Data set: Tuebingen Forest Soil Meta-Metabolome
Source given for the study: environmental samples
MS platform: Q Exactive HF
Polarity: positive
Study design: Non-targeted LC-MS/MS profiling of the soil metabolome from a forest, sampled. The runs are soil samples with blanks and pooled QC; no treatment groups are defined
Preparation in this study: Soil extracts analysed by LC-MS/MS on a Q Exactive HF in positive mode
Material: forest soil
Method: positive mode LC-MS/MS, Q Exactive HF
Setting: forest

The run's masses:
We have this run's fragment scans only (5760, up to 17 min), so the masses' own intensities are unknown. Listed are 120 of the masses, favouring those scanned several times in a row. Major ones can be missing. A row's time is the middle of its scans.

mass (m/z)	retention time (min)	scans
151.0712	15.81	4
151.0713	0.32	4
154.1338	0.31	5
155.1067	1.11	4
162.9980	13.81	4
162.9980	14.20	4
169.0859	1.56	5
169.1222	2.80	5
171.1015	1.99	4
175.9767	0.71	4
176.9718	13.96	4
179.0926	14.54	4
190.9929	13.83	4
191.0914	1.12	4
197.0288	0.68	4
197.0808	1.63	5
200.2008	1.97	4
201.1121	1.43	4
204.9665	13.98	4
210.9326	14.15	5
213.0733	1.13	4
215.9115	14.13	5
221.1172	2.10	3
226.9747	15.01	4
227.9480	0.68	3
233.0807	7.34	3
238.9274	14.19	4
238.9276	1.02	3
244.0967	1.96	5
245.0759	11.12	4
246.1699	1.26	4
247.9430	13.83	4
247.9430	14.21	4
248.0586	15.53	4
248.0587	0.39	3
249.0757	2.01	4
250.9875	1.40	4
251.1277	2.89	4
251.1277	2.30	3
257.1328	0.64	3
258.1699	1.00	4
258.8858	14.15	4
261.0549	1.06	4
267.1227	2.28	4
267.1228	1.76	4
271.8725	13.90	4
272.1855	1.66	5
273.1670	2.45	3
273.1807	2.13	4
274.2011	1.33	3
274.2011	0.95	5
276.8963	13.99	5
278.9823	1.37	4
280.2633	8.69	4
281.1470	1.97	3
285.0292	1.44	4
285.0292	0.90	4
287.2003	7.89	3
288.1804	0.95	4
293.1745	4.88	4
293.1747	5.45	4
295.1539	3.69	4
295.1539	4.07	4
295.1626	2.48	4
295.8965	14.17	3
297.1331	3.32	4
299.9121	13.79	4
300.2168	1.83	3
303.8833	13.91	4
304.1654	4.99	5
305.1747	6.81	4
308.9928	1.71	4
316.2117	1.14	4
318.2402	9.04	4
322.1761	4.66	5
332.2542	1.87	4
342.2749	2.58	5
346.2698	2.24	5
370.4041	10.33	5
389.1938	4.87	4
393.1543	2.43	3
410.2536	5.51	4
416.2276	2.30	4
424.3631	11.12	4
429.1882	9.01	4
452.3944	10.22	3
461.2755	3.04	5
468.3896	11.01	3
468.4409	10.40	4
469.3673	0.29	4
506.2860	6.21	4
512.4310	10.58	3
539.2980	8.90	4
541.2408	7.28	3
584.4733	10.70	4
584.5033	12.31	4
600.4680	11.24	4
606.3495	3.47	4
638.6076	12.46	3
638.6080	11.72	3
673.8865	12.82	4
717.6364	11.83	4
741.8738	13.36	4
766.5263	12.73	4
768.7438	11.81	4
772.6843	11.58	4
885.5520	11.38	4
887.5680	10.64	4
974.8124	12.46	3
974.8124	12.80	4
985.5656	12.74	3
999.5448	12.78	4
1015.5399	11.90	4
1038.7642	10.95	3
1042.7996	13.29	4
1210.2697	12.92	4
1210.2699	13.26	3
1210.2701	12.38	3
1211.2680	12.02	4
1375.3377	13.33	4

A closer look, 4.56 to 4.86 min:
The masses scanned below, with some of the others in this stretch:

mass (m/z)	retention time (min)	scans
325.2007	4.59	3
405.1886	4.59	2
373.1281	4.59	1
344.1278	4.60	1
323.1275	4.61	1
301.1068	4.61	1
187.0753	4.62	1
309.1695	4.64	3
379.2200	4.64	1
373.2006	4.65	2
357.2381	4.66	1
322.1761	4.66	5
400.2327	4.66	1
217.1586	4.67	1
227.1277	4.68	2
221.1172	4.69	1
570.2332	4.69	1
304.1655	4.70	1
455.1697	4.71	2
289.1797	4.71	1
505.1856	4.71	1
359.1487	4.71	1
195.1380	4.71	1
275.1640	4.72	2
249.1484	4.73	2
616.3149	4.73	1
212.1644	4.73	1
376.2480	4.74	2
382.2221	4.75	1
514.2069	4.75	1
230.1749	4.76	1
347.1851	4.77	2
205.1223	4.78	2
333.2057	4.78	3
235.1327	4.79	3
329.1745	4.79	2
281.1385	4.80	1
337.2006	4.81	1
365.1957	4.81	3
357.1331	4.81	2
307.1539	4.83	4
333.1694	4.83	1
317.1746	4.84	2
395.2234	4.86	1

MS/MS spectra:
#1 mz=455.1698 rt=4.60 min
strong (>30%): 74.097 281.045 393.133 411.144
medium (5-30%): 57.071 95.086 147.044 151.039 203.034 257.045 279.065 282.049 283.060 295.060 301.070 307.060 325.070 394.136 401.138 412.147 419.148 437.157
Precursor ion composition C19H20FN10O3+; no structure assigned.
Annotated peaks: m/z 419.148 C19H16FN10O+ loss of 2 H2O | m/z 411.144 C17H16FN10O2+ loss of C2H4O | m/z 401.138 C19H14FN10+ loss of 3 H2O | m/z 393.133 C17H14FN10O+ loss of C2H6O2 | m/z 325.070 C12H6FN10O+ | m/z 301.070 C10H6FN10O+ | m/z 279.065 C10H8FN6O3+ | m/z 151.039 C8H7O3+ | m/z 147.044 C9H7O2+ | m/z 95.086 C7H11+ | m/z 74.097 C4H12N+ | m/z 57.071 C4H9+

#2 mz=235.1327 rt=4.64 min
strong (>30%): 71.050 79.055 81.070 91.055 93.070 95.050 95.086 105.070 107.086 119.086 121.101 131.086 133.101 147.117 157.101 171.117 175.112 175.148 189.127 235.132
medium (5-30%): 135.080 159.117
The ion is C14H19O3+.
Annotated peaks: m/z 235.132 precursor | m/z 189.127 C13H17O+ loss of CH2O2 | m/z 175.112 C12H15O+ loss of C2H4O2 | m/z 171.117 C13H15+ loss of CH2O2 + H2O | m/z 157.101 C12H13+ loss of C2H6O3 | m/z 147.117 C11H15+ loss of C3H4O3 | m/z 119.086 C9H11+ | m/z 107.086 C8H11+ | m/z 105.070 C8H9+ | m/z 95.086 C7H11+ | m/z 95.050 C6H7O+ | m/z 93.070 C7H9+ | m/z 91.055 C7H7+ | m/z 81.070 C6H9+ | m/z 79.055 C6H7+ | m/z 71.050 C4H7O+

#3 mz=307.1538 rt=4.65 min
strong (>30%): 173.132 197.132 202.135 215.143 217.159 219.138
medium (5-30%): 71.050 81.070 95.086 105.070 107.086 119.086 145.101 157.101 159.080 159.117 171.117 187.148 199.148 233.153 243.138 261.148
Likely formula C17H22O5 ([M+H]+, ion C17H23O5+).
Candidates for C17H22O5 [M+H]+, with the chance of each: 24% Tenulin, CC1CC2OC(=O)C3(C)C2C(OC3(C)O)C2(C)C(=O)C=CC12 | 8% CC1CCC23C4C(=O)OC2(C1)OC1OC(=O)C4C1(C)C3(C)C | 5% CC12C(=O)OC3CC4C(=O)CCCC4C4(CCC1(O)OC4)C32 | 63% something else
Annotated peaks: m/z 261.148 C16H21O3+ loss of CH2O2 | m/z 243.138 C16H19O2+ loss of CH2O2 + H2O | m/z 233.153 C15H21O2+ loss of C2H2O3 | m/z 219.138 C14H19O2+ loss of C3H4O3 | m/z 217.159 C15H21O+ loss of C2H2O4 | m/z 215.143 C15H19O+ loss of C2H4O4 | m/z 202.135 C14H18O+• | m/z 199.148 C15H19+ | m/z 197.132 C15H17+ | m/z 187.148 C14H19+ | m/z 173.132 C13H17+ | m/z 171.117 C13H15+ | m/z 159.080 C11H11O+ | m/z 157.101 C12H13+ | m/z 119.086 C9H11+ | m/z 107.086 C8H11+ | m/z 105.070 C8H9+ | m/z 95.086 C7H11+ | m/z 81.070 C6H9+ | m/z 71.050 C4H7O+

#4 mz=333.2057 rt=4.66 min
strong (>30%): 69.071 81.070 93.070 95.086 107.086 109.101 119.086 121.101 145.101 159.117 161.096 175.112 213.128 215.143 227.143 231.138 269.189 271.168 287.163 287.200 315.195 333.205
The ion is C20H29O4+.
Annotated peaks: m/z 333.205 precursor | m/z 231.138 C15H19O2+ | m/z 227.143 C16H19O+ | m/z 215.143 C15H19O+ | m/z 213.128 C15H17O+ | m/z 175.112 C12H15O+ | m/z 161.096 C11H13O+ | m/z 119.086 C9H11+ | m/z 109.101 C8H13+ | m/z 107.086 C8H11+ | m/z 95.086 C7H11+ | m/z 93.070 C7H9+ | m/z 81.070 C6H9+ | m/z 69.071 C5H9+

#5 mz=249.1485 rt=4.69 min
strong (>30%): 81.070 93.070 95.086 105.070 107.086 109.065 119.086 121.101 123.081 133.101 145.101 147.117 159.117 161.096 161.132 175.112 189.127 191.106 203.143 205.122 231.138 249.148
Likely formula C15H20O3 ([M+H]+, ion C15H21O3+).
Annotated peaks: m/z 249.148 precursor | m/z 231.138 C15H19O2+ loss of H2O | m/z 205.122 C13H17O2+ loss of C2H4O | m/z 203.143 C14H19O+ loss of CH2O2 | m/z 191.106 C12H15O2+ loss of C3H6O | m/z 189.127 C13H17O+ loss of C2H4O2 | m/z 175.112 C12H15O+ loss of C3H6O2 | m/z 161.132 C12H17+ loss of C3H4O3 | m/z 161.096 C11H13O+ loss of C4H8O2 | m/z 147.117 C11H15+ | m/z 119.086 C9H11+ | m/z 109.065 C7H9O+ | m/z 107.086 C8H11+ | m/z 105.070 C8H9+ | m/z 95.086 C7H11+ | m/z 93.070 C7H9+ | m/z 81.070 C6H9+

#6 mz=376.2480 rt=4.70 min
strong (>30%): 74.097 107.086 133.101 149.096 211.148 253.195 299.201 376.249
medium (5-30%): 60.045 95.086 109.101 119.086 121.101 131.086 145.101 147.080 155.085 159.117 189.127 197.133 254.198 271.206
The ion is C22H34NO4+.
Annotated peaks: m/z 376.249 precursor | m/z 299.201 C20H27O2+ loss of C2H7NO2 | m/z 271.206 C19H27O+ | m/z 253.195 C19H25+ | m/z 211.148 C16H19+ | m/z 197.133 C15H17+ | m/z 189.127 C13H17O+ | m/z 155.085 C12H11+ | m/z 119.086 C9H11+ | m/z 109.101 C8H13+ | m/z 107.086 C8H11+ | m/z 95.086 C7H11+

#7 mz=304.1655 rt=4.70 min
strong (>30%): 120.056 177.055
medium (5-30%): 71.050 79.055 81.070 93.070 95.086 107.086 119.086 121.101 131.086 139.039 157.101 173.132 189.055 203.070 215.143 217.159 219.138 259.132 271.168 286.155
Ion formula probably C16H22N3O3+.
Annotated peaks: m/z 219.138 C14H19O2+ loss of C2H3N3O | m/z 217.159 C15H21O+ loss of CHN3O2 | m/z 215.143 C15H19O+ loss of CH3N3O2 | m/z 203.070 C12H11O3+ | m/z 189.055 C11H9O3+ | m/z 177.055 C10H9O3+ | m/z 173.132 C13H17+ | m/z 157.101 C12H13+ | m/z 139.039 C7H7O3+ | m/z 120.056 C6H6N3+ | m/z 119.086 C9H11+ | m/z 107.086 C8H11+ | m/z 95.086 C7H11+ | m/z 93.070 C7H9+ | m/z 81.070 C6H9+ | m/z 79.055 C6H7+ | m/z 71.050 C4H7O+

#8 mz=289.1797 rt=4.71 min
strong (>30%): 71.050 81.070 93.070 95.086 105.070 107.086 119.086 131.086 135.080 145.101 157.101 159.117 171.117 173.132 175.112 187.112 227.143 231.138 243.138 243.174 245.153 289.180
The ion is C18H25O3+.
Annotated peaks: m/z 289.180 precursor | m/z 245.153 C16H21O2+ loss of C2H4O | m/z 243.174 C17H23O+ loss of CH2O2 | m/z 243.138 C16H19O2+ loss of C2H6O | m/z 231.138 C15H19O2+ loss of C3H6O | m/z 227.143 C16H19O+ loss of C2H6O2 | m/z 187.112 C13H15O+ | m/z 175.112 C12H15O+ | m/z 173.132 C13H17+ | m/z 171.117 C13H15+ | m/z 157.101 C12H13+ | m/z 119.086 C9H11+ | m/z 107.086 C8H11+ | m/z 105.070 C8H9+ | m/z 95.086 C7H11+ | m/z 93.070 C7H9+ | m/z 81.070 C6H9+ | m/z 71.050 C4H7O+

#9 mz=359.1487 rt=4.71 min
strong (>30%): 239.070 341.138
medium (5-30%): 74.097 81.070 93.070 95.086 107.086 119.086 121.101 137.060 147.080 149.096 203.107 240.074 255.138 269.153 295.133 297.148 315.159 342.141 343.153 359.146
The ion is C20H23O6+.

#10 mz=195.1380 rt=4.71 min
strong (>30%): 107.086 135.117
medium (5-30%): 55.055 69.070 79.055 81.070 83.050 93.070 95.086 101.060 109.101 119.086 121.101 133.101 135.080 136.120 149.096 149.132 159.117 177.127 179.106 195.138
The ion is C12H19O2+.
Annotated peaks: m/z 195.138 precursor | m/z 177.127 C12H17O+ loss of H2O | m/z 149.132 C11H17+ loss of CH2O2 | m/z 135.117 C10H15+ loss of C2H4O2 | m/z 119.086 C9H11+ loss of C3H8O2 | m/z 109.101 C8H13+ loss of C4H6O2 | m/z 107.086 C8H11+ loss of C4H8O2 | m/z 101.060 C5H9O2+ loss of C7H10 | m/z 95.086 C7H11+ | m/z 93.070 C7H9+ | m/z 83.050 C5H7O+ | m/z 81.070 C6H9+ | m/z 79.055 C6H7+ | m/z 69.070 C5H9+ | m/z 55.055 C4H7+

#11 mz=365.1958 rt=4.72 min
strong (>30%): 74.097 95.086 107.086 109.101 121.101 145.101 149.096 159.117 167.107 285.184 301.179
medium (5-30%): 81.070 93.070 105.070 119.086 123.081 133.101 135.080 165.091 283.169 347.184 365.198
Likely formula C20H28O6 ([M+H]+, ion C20H29O6+).
Annotated peaks: m/z 365.198 precursor | m/z 167.107 C10H15O2+ | m/z 165.091 C10H13O2+ | m/z 119.086 C9H11+ | m/z 109.101 C8H13+ | m/z 107.086 C8H11+ | m/z 105.070 C8H9+ | m/z 95.086 C7H11+ | m/z 93.070 C7H9+ | m/z 81.070 C6H9+

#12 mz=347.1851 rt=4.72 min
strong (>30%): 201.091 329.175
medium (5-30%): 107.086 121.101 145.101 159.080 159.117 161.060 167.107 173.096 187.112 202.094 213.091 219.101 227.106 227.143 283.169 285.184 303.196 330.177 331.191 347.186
The ion is C20H27O5+.
Annotated peaks: m/z 347.186 precursor | m/z 329.175 C20H25O4+ loss of H2O | m/z 303.196 C19H27O3+ loss of CO2 | m/z 227.143 C16H19O+ | m/z 227.106 C15H15O2+ | m/z 219.101 C13H15O3+ | m/z 213.091 C14H13O2+ | m/z 201.091 C13H13O2+ | m/z 187.112 C13H15O+ | m/z 173.096 C12H13O+ | m/z 167.107 C10H15O2+ | m/z 161.060 C10H9O2+ | m/z 159.080 C11H11O+ | m/z 107.086 C8H11+

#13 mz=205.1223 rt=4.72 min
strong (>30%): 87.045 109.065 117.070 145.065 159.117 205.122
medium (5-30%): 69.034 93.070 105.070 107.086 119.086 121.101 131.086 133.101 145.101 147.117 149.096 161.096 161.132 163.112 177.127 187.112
The ion is C13H17O2+.
Annotated peaks: m/z 205.122 precursor | m/z 187.112 C13H15O+ loss of H2O | m/z 177.127 C12H17O+ loss of CO | m/z 163.112 C11H15O+ loss of C2H2O | m/z 161.132 C12H17+ loss of CO2 | m/z 161.096 C11H13O+ loss of C2H4O | m/z 147.117 C11H15+ loss of C2H2O2 | m/z 145.065 C10H9O+ loss of C3H8O | m/z 119.086 C9H11+ loss of C4H6O2 | m/z 117.070 C9H9+ loss of C4H8O2 | m/z 109.065 C7H9O+ loss of C6H8O | m/z 107.086 C8H11+ loss of C5H6O2 | m/z 105.070 C8H9+ | m/z 93.070 C7H9+ | m/z 87.045 C4H7O2+ | m/z 69.034 C4H5O+

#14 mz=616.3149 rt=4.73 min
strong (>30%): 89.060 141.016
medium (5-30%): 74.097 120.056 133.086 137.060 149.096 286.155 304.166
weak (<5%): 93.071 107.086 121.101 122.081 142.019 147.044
By mass alone: 120.056 C6H6N3+, 89.060 C4H9O2+, 74.097 C4H12N+. Commonly read as 89.060 (polyethylene glycol unit), though other structures fit. No confident formula. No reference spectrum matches.

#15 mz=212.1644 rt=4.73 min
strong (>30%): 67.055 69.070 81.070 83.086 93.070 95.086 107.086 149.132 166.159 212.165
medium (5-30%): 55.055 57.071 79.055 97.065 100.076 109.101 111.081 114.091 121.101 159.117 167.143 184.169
Level 3: related to the [M+H-H2O]+ ion of Dodecanedioic acid, O=C(O)CCCCCCCCCCC(=O)O, with +HN -O (-0.9840 Da). Ion formula C12H22NO2+. Suggests O replaced by NH (such as acid to amide). Treat the relationship as a lead only.
Annotated peaks: m/z 212.165 precursor | m/z 167.143 C11H19O+ loss of CH3NO | m/z 166.159 C11H20N+ loss of CH2O2 | m/z 149.132 C11H17+ loss of CH5NO2 | m/z 114.091 C6H12NO+ loss of C6H10O | m/z 111.081 C7H11O+ | m/z 109.101 C8H13+ | m/z 107.086 C8H11+ | m/z 97.065 C6H9O+ | m/z 95.086 C7H11+ | m/z 93.070 C7H9+ | m/z 83.086 C6H11+ | m/z 81.070 C6H9+ | m/z 79.055 C6H7+ | m/z 69.070 C5H9+ | m/z 67.055 C5H7+ | m/z 57.071 C4H9+ | m/z 55.055 C4H7+

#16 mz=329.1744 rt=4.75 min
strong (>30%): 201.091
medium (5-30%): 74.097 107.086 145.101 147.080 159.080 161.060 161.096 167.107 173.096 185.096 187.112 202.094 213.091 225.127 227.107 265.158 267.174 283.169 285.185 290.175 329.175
The ion is C20H25O4+.
Annotated peaks: m/z 329.175 precursor | m/z 227.107 C15H15O2+ | m/z 225.127 C16H17O+ | m/z 213.091 C14H13O2+ | m/z 201.091 C13H13O2+ | m/z 187.112 C13H15O+ | m/z 185.096 C13H13O+ | m/z 173.096 C12H13O+ | m/z 167.107 C10H15O2+ | m/z 161.096 C11H13O+ | m/z 161.060 C10H9O2+ | m/z 159.080 C11H11O+ | m/z 107.086 C8H11+

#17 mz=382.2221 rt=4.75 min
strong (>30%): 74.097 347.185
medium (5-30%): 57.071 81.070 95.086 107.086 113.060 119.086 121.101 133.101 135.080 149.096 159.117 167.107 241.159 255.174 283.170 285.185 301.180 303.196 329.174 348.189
The ion is C20H32NO6+.
Annotated peaks: m/z 347.185 C20H27O5+ loss of H2O + NH3 | m/z 329.174 C20H25O4+ loss of 2 H2O + NH3 | m/z 303.196 C19H27O3+ loss of CH5NO3 | m/z 301.180 C19H25O3+ | m/z 285.185 C19H25O2+ | m/z 283.170 C19H23O2+ | m/z 255.174 C18H23O+ | m/z 241.159 C17H21O+ | m/z 167.107 C10H15O2+ | m/z 119.086 C9H11+ | m/z 113.060 C6H9O2+ | m/z 107.086 C8H11+ | m/z 95.086 C7H11+ | m/z 81.070 C6H9+ | m/z 57.071 C4H9+

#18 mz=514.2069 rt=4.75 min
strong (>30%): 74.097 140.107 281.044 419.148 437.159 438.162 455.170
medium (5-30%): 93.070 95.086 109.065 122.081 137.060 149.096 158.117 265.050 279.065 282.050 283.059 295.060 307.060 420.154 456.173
Ion formula probably C27H32NO9+.
Annotated peaks: m/z 455.170 C25H27O8+ loss of C2H5NO | m/z 437.159 C25H25O7+ loss of C2H7NO2 | m/z 307.060 C18H11O5+ | m/z 295.060 C17H11O5+ | m/z 281.044 C16H9O5+ | m/z 265.050 C16H9O4+ | m/z 158.117 C8H16NO2+ | m/z 137.060 C8H9O2+ | m/z 109.065 C7H9O+ | m/z 95.086 C7H11+ | m/z 93.070 C7H9+

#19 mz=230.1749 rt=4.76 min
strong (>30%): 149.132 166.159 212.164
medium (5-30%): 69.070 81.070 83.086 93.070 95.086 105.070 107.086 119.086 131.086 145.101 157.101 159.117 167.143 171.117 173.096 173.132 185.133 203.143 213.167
Likely formula C12H23NO3 ([M+H]+, ion C12H24NO3+).
Annotated peaks: m/z 212.164 C12H22NO2+ loss of H2O | m/z 167.143 C11H19O+ loss of CH5NO2 | m/z 166.159 C11H20N+ loss of CH2O2 + H2O | m/z 149.132 C11H17+ | m/z 119.086 C9H11+ | m/z 107.086 C8H11+ | m/z 105.070 C8H9+ | m/z 95.086 C7H11+ | m/z 93.070 C7H9+ | m/z 83.086 C6H11+ | m/z 81.070 C6H9+ | m/z 69.070 C5H9+

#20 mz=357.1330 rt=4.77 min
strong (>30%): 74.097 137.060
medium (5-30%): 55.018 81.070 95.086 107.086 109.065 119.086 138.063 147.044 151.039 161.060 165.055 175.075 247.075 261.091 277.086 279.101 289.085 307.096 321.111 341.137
Ion formula probably C20H21O6+.
Annotated peaks: m/z 277.086 C18H13O3+ | m/z 261.091 C18H13O2+ | m/z 175.075 C11H11O2+ | m/z 165.055 C9H9O3+ | m/z 161.060 C10H9O2+ | m/z 151.039 C8H7O3+ | m/z 147.044 C9H7O2+ | m/z 137.060 C8H9O2+ | m/z 119.086 C9H11+ | m/z 109.065 C7H9O+ | m/z 107.086 C8H11+ | m/z 95.086 C7H11+ | m/z 81.070 C6H9+ | m/z 55.018 C3H3O+

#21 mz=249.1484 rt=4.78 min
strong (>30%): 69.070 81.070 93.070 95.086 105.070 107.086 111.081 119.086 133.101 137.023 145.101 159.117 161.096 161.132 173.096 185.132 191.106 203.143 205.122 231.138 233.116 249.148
The ion is C15H21O3+. A better scan would help confirm this.
Annotated peaks: m/z 249.148 precursor | m/z 231.138 C15H19O2+ loss of H2O | m/z 205.122 C13H17O2+ loss of C2H4O | m/z 203.143 C14H19O+ loss of CH2O2 | m/z 191.106 C12H15O2+ loss of C3H6O | m/z 185.132 C14H17+ loss of CH2O2 + H2O | m/z 173.096 C12H13O+ loss of C3H8O2 | m/z 161.132 C12H17+ loss of C3H4O3 | m/z 161.096 C11H13O+ loss of C4H8O2 | m/z 137.023 C7H5O3+ | m/z 119.086 C9H11+ | m/z 111.081 C7H11O+ | m/z 107.086 C8H11+ | m/z 105.070 C8H9+ | m/z 95.086 C7H11+ | m/z 93.070 C7H9+ | m/z 81.070 C6H9+ | m/z 69.070 C5H9+

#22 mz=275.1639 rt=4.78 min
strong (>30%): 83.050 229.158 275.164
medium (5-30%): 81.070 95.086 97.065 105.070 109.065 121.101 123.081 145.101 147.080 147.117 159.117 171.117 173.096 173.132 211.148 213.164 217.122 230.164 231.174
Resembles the [M+H-2H2O]+ spectrum of Dihydroartemisinin (CC1CCC2C(C)C(O)OC3OC4(C)CCC1C32OO4, m/z 249.1485); the precursor differs by +C2H2. Ion formula C17H23O3+. Treat the relationship as a lead only.
Annotated peaks: m/z 275.164 precursor | m/z 229.158 C16H21O+ loss of CH2O2 | m/z 217.122 C14H17O2+ loss of C3H6O | m/z 211.148 C16H19+ loss of CH2O2 + H2O | m/z 173.132 C13H17+ | m/z 173.096 C12H13O+ | m/z 171.117 C13H15+ | m/z 147.117 C11H15+ | m/z 109.065 C7H9O+ | m/z 105.070 C8H9+ | m/z 97.065 C6H9O+ | m/z 95.086 C7H11+ | m/z 83.050 C5H7O+ | m/z 81.070 C6H9+

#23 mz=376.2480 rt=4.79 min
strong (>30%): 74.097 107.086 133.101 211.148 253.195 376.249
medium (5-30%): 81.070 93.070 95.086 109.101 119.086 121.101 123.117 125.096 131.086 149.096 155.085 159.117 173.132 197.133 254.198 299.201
The ion is C22H34NO4+.
Annotated peaks: m/z 376.249 precursor | m/z 299.201 C20H27O2+ loss of C2H7NO2 | m/z 253.195 C19H25+ | m/z 211.148 C16H19+ | m/z 197.133 C15H17+ | m/z 173.132 C13H17+ | m/z 155.085 C12H11+ | m/z 125.096 C8H13O+ | m/z 123.117 C9H15+ | m/z 119.086 C9H11+ | m/z 109.101 C8H13+ | m/z 107.086 C8H11+ | m/z 95.086 C7H11+ | m/z 93.070 C7H9+ | m/z 81.070 C6H9+

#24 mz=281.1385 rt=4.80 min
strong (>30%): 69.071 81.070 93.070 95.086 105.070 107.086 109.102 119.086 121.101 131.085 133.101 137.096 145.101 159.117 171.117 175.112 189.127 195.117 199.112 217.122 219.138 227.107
Likely formula C15H20O5 ([M+H]+, ion C15H21O5+).
Annotated peaks: m/z 227.107 C15H15O2+ loss of 3 H2O | m/z 219.138 C14H19O2+ loss of CH2O3 | m/z 217.122 C14H17O2+ loss of CH2O2 + H2O | m/z 199.112 C14H15O+ | m/z 189.127 C13H17O+ loss of C2H4O4 | m/z 175.112 C12H15O+ | m/z 171.117 C13H15+ | m/z 137.096 C9H13O+ | m/z 119.086 C9H11+ | m/z 109.102 C8H13+ | m/z 107.086 C8H11+ | m/z 105.070 C8H9+ | m/z 95.086 C7H11+ | m/z 93.070 C7H9+ | m/z 81.070 C6H9+ | m/z 69.071 C5H9+

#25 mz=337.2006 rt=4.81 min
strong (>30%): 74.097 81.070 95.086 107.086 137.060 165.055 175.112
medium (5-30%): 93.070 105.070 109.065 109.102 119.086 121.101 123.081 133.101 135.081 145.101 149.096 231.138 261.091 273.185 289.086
Ion formula probably C19H29O5+.
Annotated peaks: m/z 273.185 C18H25O2+ loss of CH2O2 + H2O | m/z 231.138 C15H19O2+ | m/z 175.112 C12H15O+ | m/z 165.055 C9H9O3+ | m/z 137.060 C8H9O2+ | m/z 119.086 C9H11+ | m/z 109.102 C8H13+ | m/z 109.065 C7H9O+ | m/z 107.086 C8H11+ | m/z 105.070 C8H9+ | m/z 95.086 C7H11+ | m/z 93.070 C7H9+ | m/z 81.070 C6H9+

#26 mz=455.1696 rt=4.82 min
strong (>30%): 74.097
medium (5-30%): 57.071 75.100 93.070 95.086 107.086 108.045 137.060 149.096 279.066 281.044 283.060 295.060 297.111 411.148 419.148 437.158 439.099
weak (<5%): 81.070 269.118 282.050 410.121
By mass alone: 108.045 C6H6NO+, 107.086 C8H11+, 95.086 C7H11+, 93.070 C7H9+, 74.097 C4H12N+. No confident formula. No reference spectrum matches.

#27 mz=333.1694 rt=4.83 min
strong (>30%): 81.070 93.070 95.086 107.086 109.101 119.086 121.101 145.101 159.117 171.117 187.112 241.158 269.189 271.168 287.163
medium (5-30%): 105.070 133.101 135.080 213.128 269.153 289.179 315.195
Likely formula C19H24O5 ([M+H]+, ion C19H25O5+).
Candidates for C19H24O5 [M+H]+, with the chance of each: 8% Gibberellin A4, C=C1CC23CC1CCC2C12CCC(O)C(C)(C(=O)O1)C2C3C(=O)O | 4% CC12CCCC3(COC1=O)C2C(=O)C(O)C12CC(=O)C(CCC13)C2 | 3% CC12CCCC3(COC1=O)C2C(C(=O)O)C12CC(=O)C(CCC13)C2 | 3% Gibberellin A61, C=C1CC23CC1CCC2C12OC(=O)C(C)(CCC1O)C2C3C(=O)O | 82% something else
Annotated peaks: m/z 241.158 C17H21O+ loss of C2H4O4 | m/z 213.128 C15H17O+ | m/z 187.112 C13H15O+ | m/z 171.117 C13H15+ | m/z 119.086 C9H11+ | m/z 109.101 C8H13+ | m/z 107.086 C8H11+ | m/z 105.070 C8H9+ | m/z 95.086 C7H11+ | m/z 93.070 C7H9+ | m/z 81.070 C6H9+

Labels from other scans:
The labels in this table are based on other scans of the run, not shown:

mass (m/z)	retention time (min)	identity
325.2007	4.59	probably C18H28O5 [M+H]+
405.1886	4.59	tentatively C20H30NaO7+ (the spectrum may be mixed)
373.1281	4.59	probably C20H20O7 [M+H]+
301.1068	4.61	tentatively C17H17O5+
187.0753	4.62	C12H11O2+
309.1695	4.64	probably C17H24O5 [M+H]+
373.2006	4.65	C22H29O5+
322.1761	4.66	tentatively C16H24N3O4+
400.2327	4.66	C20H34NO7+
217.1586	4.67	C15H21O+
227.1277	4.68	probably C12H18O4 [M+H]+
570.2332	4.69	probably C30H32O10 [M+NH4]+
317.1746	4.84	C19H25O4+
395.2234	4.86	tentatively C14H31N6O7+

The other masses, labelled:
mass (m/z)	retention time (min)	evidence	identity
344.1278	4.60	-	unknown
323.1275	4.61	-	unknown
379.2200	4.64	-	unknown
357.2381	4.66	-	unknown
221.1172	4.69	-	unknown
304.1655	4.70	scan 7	tentatively C16H22N3O3+
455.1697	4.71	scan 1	C19H20FN10O3+
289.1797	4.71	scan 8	C18H25O3+
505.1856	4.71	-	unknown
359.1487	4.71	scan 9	probably C20H23O6+
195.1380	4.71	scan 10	C12H19O2+
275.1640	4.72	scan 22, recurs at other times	C17H23O3+ (perhaps background, or a peak's tail)
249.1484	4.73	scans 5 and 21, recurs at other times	probably C15H20O3 [M+H]+ (perhaps background, or a peak's tail)
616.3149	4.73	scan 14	unknown
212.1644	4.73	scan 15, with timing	probably [M+H-H2O]+ of the molecule that gives 230.1749 (C12H23NO3)
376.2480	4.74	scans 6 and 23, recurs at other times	C22H34NO4+ (perhaps background, or a peak's tail)
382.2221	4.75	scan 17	C20H32NO6+
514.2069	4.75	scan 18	tentatively C27H32NO9+
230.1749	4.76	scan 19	probably C12H23NO3 [M+H]+
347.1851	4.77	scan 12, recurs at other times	C20H27O5+ (perhaps background, or a peak's tail)
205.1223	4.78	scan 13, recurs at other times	C13H17O2+ (perhaps background, or a peak's tail)
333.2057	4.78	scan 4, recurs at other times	C20H29O4+ (perhaps background, or a peak's tail)
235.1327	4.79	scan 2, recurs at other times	C14H19O3+ (perhaps background, or a peak's tail)
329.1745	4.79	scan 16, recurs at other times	C20H25O4+ (perhaps background, or a peak's tail)
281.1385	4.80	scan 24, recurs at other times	probably C15H20O5 [M+H]+ (perhaps background, or a peak's tail)
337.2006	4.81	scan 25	tentatively C19H29O5+
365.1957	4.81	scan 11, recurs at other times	probably C20H28O6 [M+H]+ (perhaps background, or a peak's tail)
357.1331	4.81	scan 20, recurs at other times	tentatively C20H21O6+ (perhaps background, or a peak's tail)
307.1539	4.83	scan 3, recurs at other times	probably C17H22O5 [M+H]+ (perhaps background, or a peak's tail)
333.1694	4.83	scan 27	probably C19H24O5 [M+H]+

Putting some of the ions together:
- At 4.76 min, 2 masses probably come from one molecule, C12H23NO3: 230.1749 [M+H]+ and 212.1644 [M+H-H2O]+.